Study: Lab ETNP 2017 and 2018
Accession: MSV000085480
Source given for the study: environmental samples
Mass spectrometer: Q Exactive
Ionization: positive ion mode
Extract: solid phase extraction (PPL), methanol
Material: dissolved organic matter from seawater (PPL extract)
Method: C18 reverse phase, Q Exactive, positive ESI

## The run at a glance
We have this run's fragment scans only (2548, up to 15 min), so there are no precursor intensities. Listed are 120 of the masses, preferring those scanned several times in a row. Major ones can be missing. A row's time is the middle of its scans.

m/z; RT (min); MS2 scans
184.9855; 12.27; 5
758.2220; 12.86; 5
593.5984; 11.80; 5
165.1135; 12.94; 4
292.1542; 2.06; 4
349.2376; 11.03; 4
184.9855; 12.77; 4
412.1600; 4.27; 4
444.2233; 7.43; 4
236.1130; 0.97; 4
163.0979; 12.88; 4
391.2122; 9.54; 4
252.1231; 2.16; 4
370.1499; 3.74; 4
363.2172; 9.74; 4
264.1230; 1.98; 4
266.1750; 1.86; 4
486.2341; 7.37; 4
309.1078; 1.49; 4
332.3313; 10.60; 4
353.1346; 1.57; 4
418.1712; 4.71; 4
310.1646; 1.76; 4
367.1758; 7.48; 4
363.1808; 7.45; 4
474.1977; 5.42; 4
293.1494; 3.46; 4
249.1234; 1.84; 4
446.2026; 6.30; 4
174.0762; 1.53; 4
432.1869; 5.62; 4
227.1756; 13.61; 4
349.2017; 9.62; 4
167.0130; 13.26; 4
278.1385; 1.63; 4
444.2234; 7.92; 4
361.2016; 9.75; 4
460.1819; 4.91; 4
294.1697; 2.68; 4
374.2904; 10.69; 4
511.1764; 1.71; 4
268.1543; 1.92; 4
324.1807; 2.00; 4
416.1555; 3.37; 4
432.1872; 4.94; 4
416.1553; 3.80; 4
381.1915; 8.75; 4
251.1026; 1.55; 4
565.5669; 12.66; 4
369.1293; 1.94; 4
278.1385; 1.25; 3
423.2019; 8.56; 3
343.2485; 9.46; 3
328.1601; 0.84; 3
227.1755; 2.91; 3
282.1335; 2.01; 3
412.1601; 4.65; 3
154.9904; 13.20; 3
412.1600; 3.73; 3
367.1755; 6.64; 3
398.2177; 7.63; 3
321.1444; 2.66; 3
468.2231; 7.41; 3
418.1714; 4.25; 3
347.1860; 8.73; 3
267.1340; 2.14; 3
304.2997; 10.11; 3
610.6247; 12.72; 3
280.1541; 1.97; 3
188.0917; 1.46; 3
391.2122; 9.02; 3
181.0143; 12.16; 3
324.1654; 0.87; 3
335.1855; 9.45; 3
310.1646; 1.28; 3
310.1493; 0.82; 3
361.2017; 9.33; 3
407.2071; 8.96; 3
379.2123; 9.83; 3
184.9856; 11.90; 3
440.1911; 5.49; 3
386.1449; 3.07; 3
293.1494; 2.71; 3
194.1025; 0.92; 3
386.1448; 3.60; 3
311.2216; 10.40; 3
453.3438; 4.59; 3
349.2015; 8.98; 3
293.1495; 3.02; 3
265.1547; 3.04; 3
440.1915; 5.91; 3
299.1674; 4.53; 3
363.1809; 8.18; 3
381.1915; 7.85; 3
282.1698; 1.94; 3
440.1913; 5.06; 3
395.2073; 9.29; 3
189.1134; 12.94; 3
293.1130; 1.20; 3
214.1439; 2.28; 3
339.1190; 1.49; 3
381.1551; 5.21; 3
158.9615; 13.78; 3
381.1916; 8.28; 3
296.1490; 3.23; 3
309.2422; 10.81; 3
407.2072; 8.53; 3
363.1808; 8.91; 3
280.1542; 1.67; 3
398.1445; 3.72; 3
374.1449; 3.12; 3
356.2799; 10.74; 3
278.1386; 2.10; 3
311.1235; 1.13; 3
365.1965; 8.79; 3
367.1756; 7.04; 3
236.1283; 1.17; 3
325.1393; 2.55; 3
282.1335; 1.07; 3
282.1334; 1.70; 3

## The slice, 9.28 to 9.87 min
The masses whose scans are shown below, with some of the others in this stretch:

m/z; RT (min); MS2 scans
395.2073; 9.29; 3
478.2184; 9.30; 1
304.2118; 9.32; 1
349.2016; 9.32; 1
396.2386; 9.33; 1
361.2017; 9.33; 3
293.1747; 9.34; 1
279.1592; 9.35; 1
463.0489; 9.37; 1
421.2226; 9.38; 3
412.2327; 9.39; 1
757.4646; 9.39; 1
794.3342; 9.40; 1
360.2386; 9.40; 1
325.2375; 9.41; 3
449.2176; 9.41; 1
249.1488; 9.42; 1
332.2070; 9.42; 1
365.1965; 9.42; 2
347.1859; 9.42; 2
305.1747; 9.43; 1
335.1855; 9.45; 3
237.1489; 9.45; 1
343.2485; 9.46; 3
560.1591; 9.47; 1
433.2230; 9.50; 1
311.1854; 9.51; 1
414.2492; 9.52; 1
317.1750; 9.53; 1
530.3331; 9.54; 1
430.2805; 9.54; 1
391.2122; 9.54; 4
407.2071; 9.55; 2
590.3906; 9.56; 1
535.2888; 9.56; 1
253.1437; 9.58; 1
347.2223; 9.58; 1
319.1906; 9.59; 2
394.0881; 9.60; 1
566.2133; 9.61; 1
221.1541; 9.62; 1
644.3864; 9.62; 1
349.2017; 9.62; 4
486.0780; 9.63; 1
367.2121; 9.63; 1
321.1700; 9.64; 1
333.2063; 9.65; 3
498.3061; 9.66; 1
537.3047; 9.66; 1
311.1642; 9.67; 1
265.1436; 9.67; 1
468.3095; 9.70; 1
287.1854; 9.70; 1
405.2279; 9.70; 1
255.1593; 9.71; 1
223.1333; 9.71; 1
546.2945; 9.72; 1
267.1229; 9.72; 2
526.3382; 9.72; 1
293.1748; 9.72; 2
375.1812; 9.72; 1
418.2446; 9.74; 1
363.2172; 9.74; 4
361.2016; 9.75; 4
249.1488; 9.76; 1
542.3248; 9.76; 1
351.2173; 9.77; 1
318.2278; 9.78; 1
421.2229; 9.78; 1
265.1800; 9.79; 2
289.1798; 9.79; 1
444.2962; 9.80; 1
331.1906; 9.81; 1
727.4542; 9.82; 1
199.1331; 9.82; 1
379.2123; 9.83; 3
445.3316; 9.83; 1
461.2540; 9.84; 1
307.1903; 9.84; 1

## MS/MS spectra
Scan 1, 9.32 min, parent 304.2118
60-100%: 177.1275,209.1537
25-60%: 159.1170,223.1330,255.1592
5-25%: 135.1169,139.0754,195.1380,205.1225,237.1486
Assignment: The ion is C15H30NO5+. Estimated probability 1.00.
Annotated peaks: 135.1169 C10H15+ | 139.0754 C8H11O2+ | 159.1170 C12H15+ | 177.1275 C12H17O+ | 195.1380 C12H19O2+ | 205.1225 C13H17O2+ | 209.1537 C13H21O2+ | 223.1330 C13H19O3+ | 237.1486 C14H21O3+ | 255.1592 C14H23O4+

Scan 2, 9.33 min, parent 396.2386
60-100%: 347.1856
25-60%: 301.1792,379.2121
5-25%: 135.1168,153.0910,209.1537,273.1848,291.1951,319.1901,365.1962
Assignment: C21H34NO6+; most likely C21H30O6 as [M+NH4]+. No structure assigned. Estimated probability 0.97.
Annotated peaks: 135.1168 C10H15+ | 153.0910 C9H13O2+ | 209.1537 C13H21O2+ | 273.1848 C18H25O2+ | 291.1951 C18H27O3+ | 301.1792 C19H25O3+ | 319.1901 C19H27O4+ | 347.1856 C20H27O5+ | 365.1962 C20H29O6+ | 379.2121 C21H31O6+

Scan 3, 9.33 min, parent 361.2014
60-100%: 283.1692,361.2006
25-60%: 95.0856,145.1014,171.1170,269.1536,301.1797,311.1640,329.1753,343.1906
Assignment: The ion is C21H29O5+. Estimated probability 1.00.
Annotated peaks: 95.0856 C7H11+ | 145.1014 C11H13+ | 171.1170 C13H15+ | 269.1536 C18H21O2+ | 283.1692 C19H23O2+ | 301.1797 C19H25O3+ | 311.1640 C20H23O3+ | 329.1753 C20H25O4+ | 343.1906 C21H27O4+ | 361.2006 C21H29O5+ (precursor)

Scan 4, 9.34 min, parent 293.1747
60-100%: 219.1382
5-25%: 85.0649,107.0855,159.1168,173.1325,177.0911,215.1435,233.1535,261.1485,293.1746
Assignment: The ion is C17H25O4+. Estimated probability 1.00.
Annotated peaks: 85.0649 C5H9O+ | 107.0855 C8H11+ | 159.1168 C12H15+ | 173.1325 C13H17+ | 177.0911 C11H13O2+ | 215.1435 C15H19O+ | 219.1382 C14H19O2+ | 233.1535 C15H21O2+ | 261.1485 C16H21O3+ | 293.1746 C17H25O4+ (precursor)

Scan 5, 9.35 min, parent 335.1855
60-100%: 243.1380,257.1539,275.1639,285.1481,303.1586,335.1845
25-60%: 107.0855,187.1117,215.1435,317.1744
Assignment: The ion is C19H27O5+. Estimated probability 1.00.
Annotated peaks: 107.0855 C8H11+ | 187.1117 C13H15O+ | 215.1435 C15H19O+ | 243.1380 C16H19O2+ | 257.1539 C17H21O2+ | 275.1639 C17H23O3+ | 285.1481 C18H21O3+ | 303.1586 C18H23O4+ | 317.1744 C19H25O4+ | 335.1845 C19H27O5+ (precursor)

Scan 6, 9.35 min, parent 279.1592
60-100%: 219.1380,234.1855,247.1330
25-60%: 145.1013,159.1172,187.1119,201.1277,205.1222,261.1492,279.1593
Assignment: The ion is C16H23O4+. Estimated probability 1.00.
Annotated peaks: 145.1013 C11H13+ | 159.1172 C12H15+ | 187.1119 C13H15O+ | 201.1277 C14H17O+ | 205.1222 C13H17O2+ | 219.1380 C14H19O2+ | 247.1330 C15H19O3+ | 261.1492 C16H21O3+ | 279.1593 C16H23O4+ (precursor)

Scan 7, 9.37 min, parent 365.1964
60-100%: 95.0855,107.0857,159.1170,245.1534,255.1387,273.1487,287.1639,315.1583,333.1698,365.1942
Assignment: C20H29O6+; most likely C20H28O6 as [M+H]+. No structure assigned. Estimated probability 0.84.
Annotated peaks: 95.0855 C7H11+ | 107.0857 C8H11+ | 159.1170 C12H15+ | 245.1534 C16H21O2+ | 255.1387 C17H19O2+ | 273.1487 C17H21O3+ | 287.1639 C18H23O3+ | 315.1583 C19H23O4+ | 333.1698 C19H25O5+ | 365.1942 C20H29O6+ (precursor)

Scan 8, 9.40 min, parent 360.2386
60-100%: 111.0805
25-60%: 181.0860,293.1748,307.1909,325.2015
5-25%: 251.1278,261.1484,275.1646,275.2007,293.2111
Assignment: C18H34NO6+; most likely C18H30O6 as [M+NH4]+. No structure assigned. Estimated probability 0.96.
Annotated peaks: 111.0805 C7H11O+ | 181.0860 C10H13O3+ | 261.1484 C16H21O3+ | 275.1646 C17H23O3+ | 293.1748 C17H25O4+ | 307.1909 C18H27O4+ | 325.2015 C18H29O5+

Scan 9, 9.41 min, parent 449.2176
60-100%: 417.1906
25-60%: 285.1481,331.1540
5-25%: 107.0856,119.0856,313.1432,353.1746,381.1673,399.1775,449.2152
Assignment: C24H33O8+; most likely C24H32O8 as [M+H]+. No structure assigned. Estimated probability 0.93.
Annotated peaks: 107.0856 C8H11+ | 119.0856 C9H11+ | 285.1481 C18H21O3+ | 313.1432 C19H21O4+ | 331.1540 C19H23O5+ | 353.1746 C22H25O4+ | 417.1906 C23H29O7+ | 449.2152 C24H33O8+ (precursor)

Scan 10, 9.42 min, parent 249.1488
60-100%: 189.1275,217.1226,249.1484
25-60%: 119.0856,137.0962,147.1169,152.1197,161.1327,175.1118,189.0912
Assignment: The ion is C15H21O3+. Estimated probability 1.00.
Annotated peaks: 119.0856 C9H11+ | 137.0962 C9H13O+ | 147.1169 C11H15+ | 161.1327 C12H17+ | 175.1118 C12H15O+ | 189.0912 C12H13O2+ | 189.1275 C13H17O+ | 217.1226 C14H17O2+ | 249.1484 C15H21O3+ (precursor)

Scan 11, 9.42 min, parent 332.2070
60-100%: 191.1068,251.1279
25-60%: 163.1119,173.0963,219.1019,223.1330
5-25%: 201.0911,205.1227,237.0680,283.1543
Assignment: C16H30NO6+; most likely C16H26O6 as [M+NH4]+. No structure assigned. Estimated probability 0.97.
Annotated peaks: 163.1119 C11H15O+ | 173.0963 C12H13O+ | 201.0911 C13H13O2+ | 205.1227 C13H17O2+ | 219.1019 C13H15O3+ | 223.1330 C13H19O3+ | 251.1279 C14H19O4+ | 283.1543 C15H23O5+

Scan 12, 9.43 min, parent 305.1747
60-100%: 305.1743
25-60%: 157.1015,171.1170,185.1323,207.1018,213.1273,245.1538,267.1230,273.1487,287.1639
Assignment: The ion is C18H25O4+. Estimated probability 1.00.
Annotated peaks: 157.1015 C12H13+ | 171.1170 C13H15+ | 185.1323 C14H17+ | 207.1018 C12H15O3+ | 213.1273 C15H17O+ | 245.1538 C16H21O2+ | 273.1487 C17H21O3+ | 287.1639 C18H23O3+ | 305.1743 C18H25O4+ (precursor)

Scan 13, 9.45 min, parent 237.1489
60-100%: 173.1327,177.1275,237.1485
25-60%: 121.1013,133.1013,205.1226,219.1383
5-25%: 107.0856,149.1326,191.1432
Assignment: C14H21O3+; most likely C14H20O3 as [M+H]+. No structure assigned. Estimated probability 0.76.
Annotated peaks: 107.0856 C8H11+ | 121.1013 C9H13+ | 133.1013 C10H13+ | 149.1326 C11H17+ | 173.1327 C13H17+ | 177.1275 C12H17O+ | 191.1432 C13H19O+ | 205.1226 C13H17O2+ | 219.1383 C14H19O2+ | 237.1485 C14H21O3+ (precursor)

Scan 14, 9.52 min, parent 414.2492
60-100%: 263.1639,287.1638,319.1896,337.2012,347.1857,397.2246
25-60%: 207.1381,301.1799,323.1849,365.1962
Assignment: C21H36NO7+; most likely C21H32O7 as [M+NH4]+. No structure assigned. Estimated probability 0.99.
Annotated peaks: 207.1381 C13H19O2+ | 263.1639 C16H23O3+ | 287.1638 C18H23O3+ | 301.1799 C19H25O3+ | 319.1896 C19H27O4+ | 323.1849 C18H27O5+ | 337.2012 C19H29O5+ | 347.1857 C20H27O5+ | 365.1962 C20H29O6+

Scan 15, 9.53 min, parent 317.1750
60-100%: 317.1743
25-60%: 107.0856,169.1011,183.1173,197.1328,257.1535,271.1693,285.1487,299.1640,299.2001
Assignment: The ion is C19H25O4+. Estimated probability 0.99.
Annotated peaks: 107.0856 C8H11+ | 169.1011 C13H13+ | 183.1173 C14H15+ | 197.1328 C15H17+ | 257.1535 C17H21O2+ | 271.1693 C18H23O2+ | 285.1487 C18H21O3+ | 299.1640 C19H23O3+ | 317.1743 C19H25O4+ (precursor)

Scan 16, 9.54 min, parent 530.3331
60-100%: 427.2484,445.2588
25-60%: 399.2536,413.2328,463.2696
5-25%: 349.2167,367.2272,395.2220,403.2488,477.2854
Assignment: C27H48NO9+; most likely C27H44O9 as [M+NH4]+. No structure assigned. Estimated probability 0.97.
Annotated peaks: 367.2272 C24H31O3+ | 399.2536 C25H35O4+ | 403.2488 C24H35O5+ | 413.2328 C25H33O5+ | 427.2484 C26H35O5+ | 445.2588 C26H37O6+ | 463.2696 C26H39O7+ | 477.2854 C27H41O7+

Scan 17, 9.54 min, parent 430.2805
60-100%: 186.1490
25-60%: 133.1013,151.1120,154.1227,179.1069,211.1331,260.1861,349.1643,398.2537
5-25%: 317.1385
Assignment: C22H40NO7+; most likely C22H39NO7 as [M+H]+. No structure assigned. Estimated probability 0.81.
Annotated peaks: 133.1013 C10H13+ | 151.1120 C10H15O+ | 154.1227 C9H16NO+ | 179.1069 C11H15O2+ | 186.1490 C10H20NO2+ | 211.1331 C12H19O3+ | 260.1861 C13H26NO4+ | 398.2537 C21H36NO6+

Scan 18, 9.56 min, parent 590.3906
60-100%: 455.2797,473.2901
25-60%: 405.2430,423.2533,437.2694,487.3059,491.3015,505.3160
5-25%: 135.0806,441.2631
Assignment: Low-mass fragments fit 135.0806 C9H11O+. No confident formula. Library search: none.

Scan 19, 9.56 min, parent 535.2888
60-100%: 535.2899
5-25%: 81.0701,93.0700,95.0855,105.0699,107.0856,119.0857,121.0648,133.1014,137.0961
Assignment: Elutes with scan 16, and the two masses fit one molecule, C27H44O9, as [M+NH4]+ there and [M+Na]+ here. So this ion is probably C27H44NaO9+.
Annotated peaks: 81.0701 C6H9+ | 93.0700 C7H9+ | 95.0855 C7H11+ | 105.0699 C8H9+ | 107.0856 C8H11+ | 119.0857 C9H11+ | 121.0648 C8H9O+ | 133.1014 C10H13+ | 137.0961 C9H13O+ | 535.2899 C27H44NaO9+ (precursor)

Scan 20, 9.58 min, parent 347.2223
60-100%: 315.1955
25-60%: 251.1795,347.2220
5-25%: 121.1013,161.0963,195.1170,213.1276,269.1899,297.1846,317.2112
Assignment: C21H31O4+; most likely C21H30O4 as [M+H]+. No structure assigned. Estimated probability 0.93.
Annotated peaks: 121.1013 C9H13+ | 161.0963 C11H13O+ | 213.1276 C15H17O+ | 251.1795 C19H23+ | 269.1899 C19H25O+ | 297.1846 C20H25O2+ | 315.1955 C20H27O3+ | 317.2112 C20H29O3+ | 347.2220 C21H31O4+ (precursor)

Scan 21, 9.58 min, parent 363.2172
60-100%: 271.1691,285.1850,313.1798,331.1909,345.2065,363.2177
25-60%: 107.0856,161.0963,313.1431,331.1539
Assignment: The ion is C21H31O5+. Estimated probability 1.00.
Annotated peaks: 107.0856 C8H11+ | 161.0963 C11H13O+ | 271.1691 C18H23O2+ | 285.1850 C19H25O2+ | 313.1798 C20H25O3+ | 331.1909 C20H27O4+ | 345.2065 C21H29O4+ | 363.2177 C21H31O5+ (precursor)

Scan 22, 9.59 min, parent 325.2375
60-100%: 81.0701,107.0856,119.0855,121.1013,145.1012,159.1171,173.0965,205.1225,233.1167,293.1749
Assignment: C19H33O4+; most likely C19H32O4 as [M+H]+. No structure assigned. Estimated probability 0.86.
Annotated peaks: 81.0701 C6H9+ | 107.0856 C8H11+ | 119.0855 C9H11+ | 121.1013 C9H13+ | 145.1012 C11H13+ | 159.1171 C12H15+ | 173.0965 C12H13O+

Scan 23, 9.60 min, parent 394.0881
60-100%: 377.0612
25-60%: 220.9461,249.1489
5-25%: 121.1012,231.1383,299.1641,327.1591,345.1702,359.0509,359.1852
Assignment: Neutral losses: NH3 to 377.0612, H2O + NH3 to 359.0509. Low-mass fragments fit 121.1012 C9H13+. Ranked ion formulas (unconfirmed): C19H21ClNO4S+ 0.14. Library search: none.

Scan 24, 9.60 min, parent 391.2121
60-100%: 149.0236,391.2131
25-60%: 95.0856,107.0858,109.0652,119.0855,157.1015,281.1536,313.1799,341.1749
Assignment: The ion is C22H31O6+. Estimated probability 1.00.
Annotated peaks: 95.0856 C7H11+ | 107.0858 C8H11+ | 109.0652 C7H9O+ | 119.0855 C9H11+ | 149.0236 C8H5O3+ | 157.1015 C12H13+ | 281.1536 C19H21O2+ | 313.1799 C20H25O3+ | 341.1749 C21H25O4+ | 391.2131 C22H31O6+ (precursor)

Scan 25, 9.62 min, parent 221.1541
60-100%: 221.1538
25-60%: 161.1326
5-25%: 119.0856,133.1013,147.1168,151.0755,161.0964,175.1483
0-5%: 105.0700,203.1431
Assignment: The ion is C14H21O2+. Estimated probability 1.00.
Annotated peaks: 105.0700 C8H9+ | 119.0856 C9H11+ | 133.1013 C10H13+ | 147.1168 C11H15+ | 151.0755 C9H11O2+ | 161.0964 C11H13O+ | 161.1326 C12H17+ | 175.1483 C13H19+ | 203.1431 C14H19O+ | 221.1538 C14H21O2+ (precursor)

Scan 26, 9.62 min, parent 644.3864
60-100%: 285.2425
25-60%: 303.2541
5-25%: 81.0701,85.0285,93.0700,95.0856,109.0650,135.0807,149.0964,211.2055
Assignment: Ion formula probably C29H58NO14+.
Annotated peaks: 81.0701 C6H9+ | 85.0285 C4H5O2+ | 93.0700 C7H9+ | 95.0856 C7H11+ | 109.0650 C7H9O+ | 135.0807 C9H11O+ | 149.0964 C10H13O+ | 211.2055 C14H27O+ | 285.2425 C17H33O3+ | 303.2541 C17H35O4+

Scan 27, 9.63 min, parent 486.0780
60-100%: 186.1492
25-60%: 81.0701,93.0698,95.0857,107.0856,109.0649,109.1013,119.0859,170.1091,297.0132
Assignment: Low-mass fragments fit 119.0859 C9H11+, 109.1013 C8H13+, 109.0649 C7H9O+, 107.0856 C8H11+, 95.0857 C7H11+, 93.0698 C7H9+, 81.0701 C6H9+. No confident formula. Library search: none.

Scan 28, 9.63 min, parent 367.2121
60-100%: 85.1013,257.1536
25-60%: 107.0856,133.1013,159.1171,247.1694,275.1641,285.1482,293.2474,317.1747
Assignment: Ion formula probably C20H31O6+. Estimated probability 0.57.
Annotated peaks: 85.1013 C6H13+ | 107.0856 C8H11+ | 133.1013 C10H13+ | 159.1171 C12H15+ | 247.1694 C16H23O2+ | 257.1536 C17H21O2+ | 275.1641 C17H23O3+ | 285.1482 C18H21O3+ | 317.1747 C19H25O4+

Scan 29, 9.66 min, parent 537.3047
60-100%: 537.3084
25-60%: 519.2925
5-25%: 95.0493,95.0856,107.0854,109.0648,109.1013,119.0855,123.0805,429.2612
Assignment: Low-mass fragments fit 123.0805 C8H11O+, 119.0855 C9H11+, 109.1013 C8H13+, 109.0648 C7H9O+, 107.0854 C8H11+, 95.0856 C7H11+, 95.0493 C6H7O+. Ranked ion formulas (unconfirmed): C27H46NaO9+ 0.17; C28H42N4NaO5+ 0.14. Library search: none.

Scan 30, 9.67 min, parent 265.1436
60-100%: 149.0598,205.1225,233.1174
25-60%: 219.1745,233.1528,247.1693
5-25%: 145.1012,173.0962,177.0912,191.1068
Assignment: The ion is C15H21O4+. This scan alone may not settle the call. Estimated probability 0.98.
Annotated peaks: 145.1012 C11H13+ | 149.0598 C9H9O2+ | 173.0962 C12H13O+ | 177.0912 C11H13O2+ | 191.1068 C12H15O2+ | 205.1225 C13H17O2+ | 233.1174 C14H17O3+

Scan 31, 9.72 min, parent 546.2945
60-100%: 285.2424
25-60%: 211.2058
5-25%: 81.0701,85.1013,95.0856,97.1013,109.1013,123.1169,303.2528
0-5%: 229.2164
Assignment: A weak lead: SQMG 14:0, C23H44O11S, [M+NH4]+. Estimated probability 0.67.
Annotated peaks: 81.0701 C6H9+ | 85.1013 C6H13+ | 95.0856 C7H11+ | 97.1013 C7H13+ | 109.1013 C8H13+ | 123.1169 C9H15+ | 211.2058 C14H27O+ | 229.2164 C14H29O2+ | 285.2424 C17H33O3+ | 303.2528 C17H35O4+

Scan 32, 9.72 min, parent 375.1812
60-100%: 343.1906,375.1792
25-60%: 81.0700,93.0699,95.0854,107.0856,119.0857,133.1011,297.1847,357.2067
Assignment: Ion formula probably C21H27O6+. Estimated probability 0.72.
Annotated peaks: 81.0700 C6H9+ | 93.0699 C7H9+ | 95.0854 C7H11+ | 107.0856 C8H11+ | 119.0857 C9H11+ | 133.1011 C10H13+ | 297.1847 C20H25O2+ | 375.1792 C21H27O6+ (precursor)

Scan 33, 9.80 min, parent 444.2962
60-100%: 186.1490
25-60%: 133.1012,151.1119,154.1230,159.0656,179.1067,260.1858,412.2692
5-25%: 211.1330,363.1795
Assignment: Ion formula probably C23H42NO7+. Estimated probability 0.72.
Annotated peaks: 133.1012 C10H13+ | 151.1119 C10H15O+ | 154.1230 C9H16NO+ | 159.0656 C7H11O4+ | 179.1067 C11H15O2+ | 186.1490 C10H20NO2+ | 211.1330 C12H19O3+ | 260.1858 C13H26NO4+ | 412.2692 C22H38NO6+

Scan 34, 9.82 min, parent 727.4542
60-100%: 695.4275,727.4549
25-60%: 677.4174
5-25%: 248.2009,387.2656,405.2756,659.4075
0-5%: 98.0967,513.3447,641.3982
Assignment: Neutral losses: CH4O to 695.4275. Ranked ion formulas (unconfirmed): C41H63N2O9+ 0.10. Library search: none.

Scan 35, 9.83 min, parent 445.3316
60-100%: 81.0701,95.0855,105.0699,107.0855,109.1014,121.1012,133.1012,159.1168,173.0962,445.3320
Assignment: The ion is C28H45O4+. Estimated probability 0.99.
Annotated peaks: 81.0701 C6H9+ | 95.0855 C7H11+ | 105.0699 C8H9+ | 107.0855 C8H11+ | 109.1014 C8H13+ | 121.1012 C9H13+ | 133.1012 C10H13+ | 159.1168 C12H15+ | 173.0962 C12H13O+ | 445.3320 C28H45O4+ (precursor)

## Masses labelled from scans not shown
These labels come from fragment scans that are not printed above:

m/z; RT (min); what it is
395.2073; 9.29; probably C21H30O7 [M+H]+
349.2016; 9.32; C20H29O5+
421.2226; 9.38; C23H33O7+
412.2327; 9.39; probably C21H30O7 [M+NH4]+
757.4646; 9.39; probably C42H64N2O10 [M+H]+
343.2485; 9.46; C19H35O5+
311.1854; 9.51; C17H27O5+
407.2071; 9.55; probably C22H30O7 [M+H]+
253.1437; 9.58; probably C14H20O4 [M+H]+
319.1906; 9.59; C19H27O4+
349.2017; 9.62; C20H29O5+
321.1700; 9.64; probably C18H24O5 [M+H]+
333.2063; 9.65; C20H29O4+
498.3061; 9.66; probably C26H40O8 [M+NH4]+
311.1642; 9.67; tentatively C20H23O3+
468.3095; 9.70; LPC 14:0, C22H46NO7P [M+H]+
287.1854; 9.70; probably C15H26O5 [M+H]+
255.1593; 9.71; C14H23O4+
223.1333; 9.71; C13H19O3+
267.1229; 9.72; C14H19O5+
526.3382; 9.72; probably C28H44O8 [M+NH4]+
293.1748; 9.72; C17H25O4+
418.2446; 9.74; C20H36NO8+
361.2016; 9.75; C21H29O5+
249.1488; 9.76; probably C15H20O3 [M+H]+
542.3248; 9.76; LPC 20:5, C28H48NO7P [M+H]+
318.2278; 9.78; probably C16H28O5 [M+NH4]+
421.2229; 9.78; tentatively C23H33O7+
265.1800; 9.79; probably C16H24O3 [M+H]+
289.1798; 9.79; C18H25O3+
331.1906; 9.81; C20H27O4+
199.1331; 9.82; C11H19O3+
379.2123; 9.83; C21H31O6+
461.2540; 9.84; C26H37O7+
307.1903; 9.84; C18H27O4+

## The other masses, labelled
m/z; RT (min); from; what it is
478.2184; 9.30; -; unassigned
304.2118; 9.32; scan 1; C15H30NO5+
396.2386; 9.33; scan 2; probably C21H30O6 [M+NH4]+
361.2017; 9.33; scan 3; C21H29O5+
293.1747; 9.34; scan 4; C17H25O4+
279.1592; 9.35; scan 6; C16H23O4+
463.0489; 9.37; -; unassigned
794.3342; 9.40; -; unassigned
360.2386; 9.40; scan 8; probably C18H30O6 [M+NH4]+
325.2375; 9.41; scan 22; probably C19H32O4 [M+H]+
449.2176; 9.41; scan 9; probably C24H32O8 [M+H]+
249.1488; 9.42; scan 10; C15H21O3+
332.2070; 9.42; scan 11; probably C16H26O6 [M+NH4]+
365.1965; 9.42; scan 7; probably C20H28O6 [M+H]+
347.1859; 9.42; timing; probably [M+H-H2O]+ of the molecule that gives 365.1965 (C20H28O6)
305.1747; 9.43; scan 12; C18H25O4+
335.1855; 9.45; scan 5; C19H27O5+
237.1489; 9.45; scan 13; probably C14H20O3 [M+H]+
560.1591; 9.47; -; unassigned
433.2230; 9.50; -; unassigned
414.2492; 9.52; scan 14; probably C21H32O7 [M+NH4]+
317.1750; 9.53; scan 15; C19H25O4+
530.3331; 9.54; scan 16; probably C27H44O9 [M+NH4]+
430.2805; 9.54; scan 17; probably C22H39NO7 [M+H]+
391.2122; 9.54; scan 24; C22H31O6+
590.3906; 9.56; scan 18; unassigned
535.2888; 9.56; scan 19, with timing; probably [M+Na]+ of the molecule that gives 530.3331 (C27H44O9)
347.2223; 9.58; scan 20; probably C21H30O4 [M+H]+
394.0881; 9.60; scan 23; unassigned
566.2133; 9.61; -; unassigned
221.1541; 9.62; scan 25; C14H21O2+
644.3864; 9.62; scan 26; tentatively C29H58NO14+
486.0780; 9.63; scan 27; unassigned
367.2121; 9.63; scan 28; tentatively C20H31O6+
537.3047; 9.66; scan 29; unassigned
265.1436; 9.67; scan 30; probably C15H21O4+
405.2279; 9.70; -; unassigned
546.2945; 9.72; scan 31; tentatively SQMG 14:0, C23H44O11S [M+NH4]+
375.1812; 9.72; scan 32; tentatively C21H27O6+
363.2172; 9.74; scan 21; C21H31O5+
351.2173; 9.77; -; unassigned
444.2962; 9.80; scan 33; tentatively C23H42NO7+
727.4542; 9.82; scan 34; unassigned
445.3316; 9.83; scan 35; C28H45O4+

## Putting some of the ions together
- At 9.42 min, 2 masses probably come from one molecule, C20H28O6: 365.1965 [M+H]+ and 347.1859 [M+H-H2O]+.
- At 9.54 min, 2 masses probably come from one molecule, C27H44O9: 530.3331 [M+NH4]+ and 535.2888 [M+Na]+.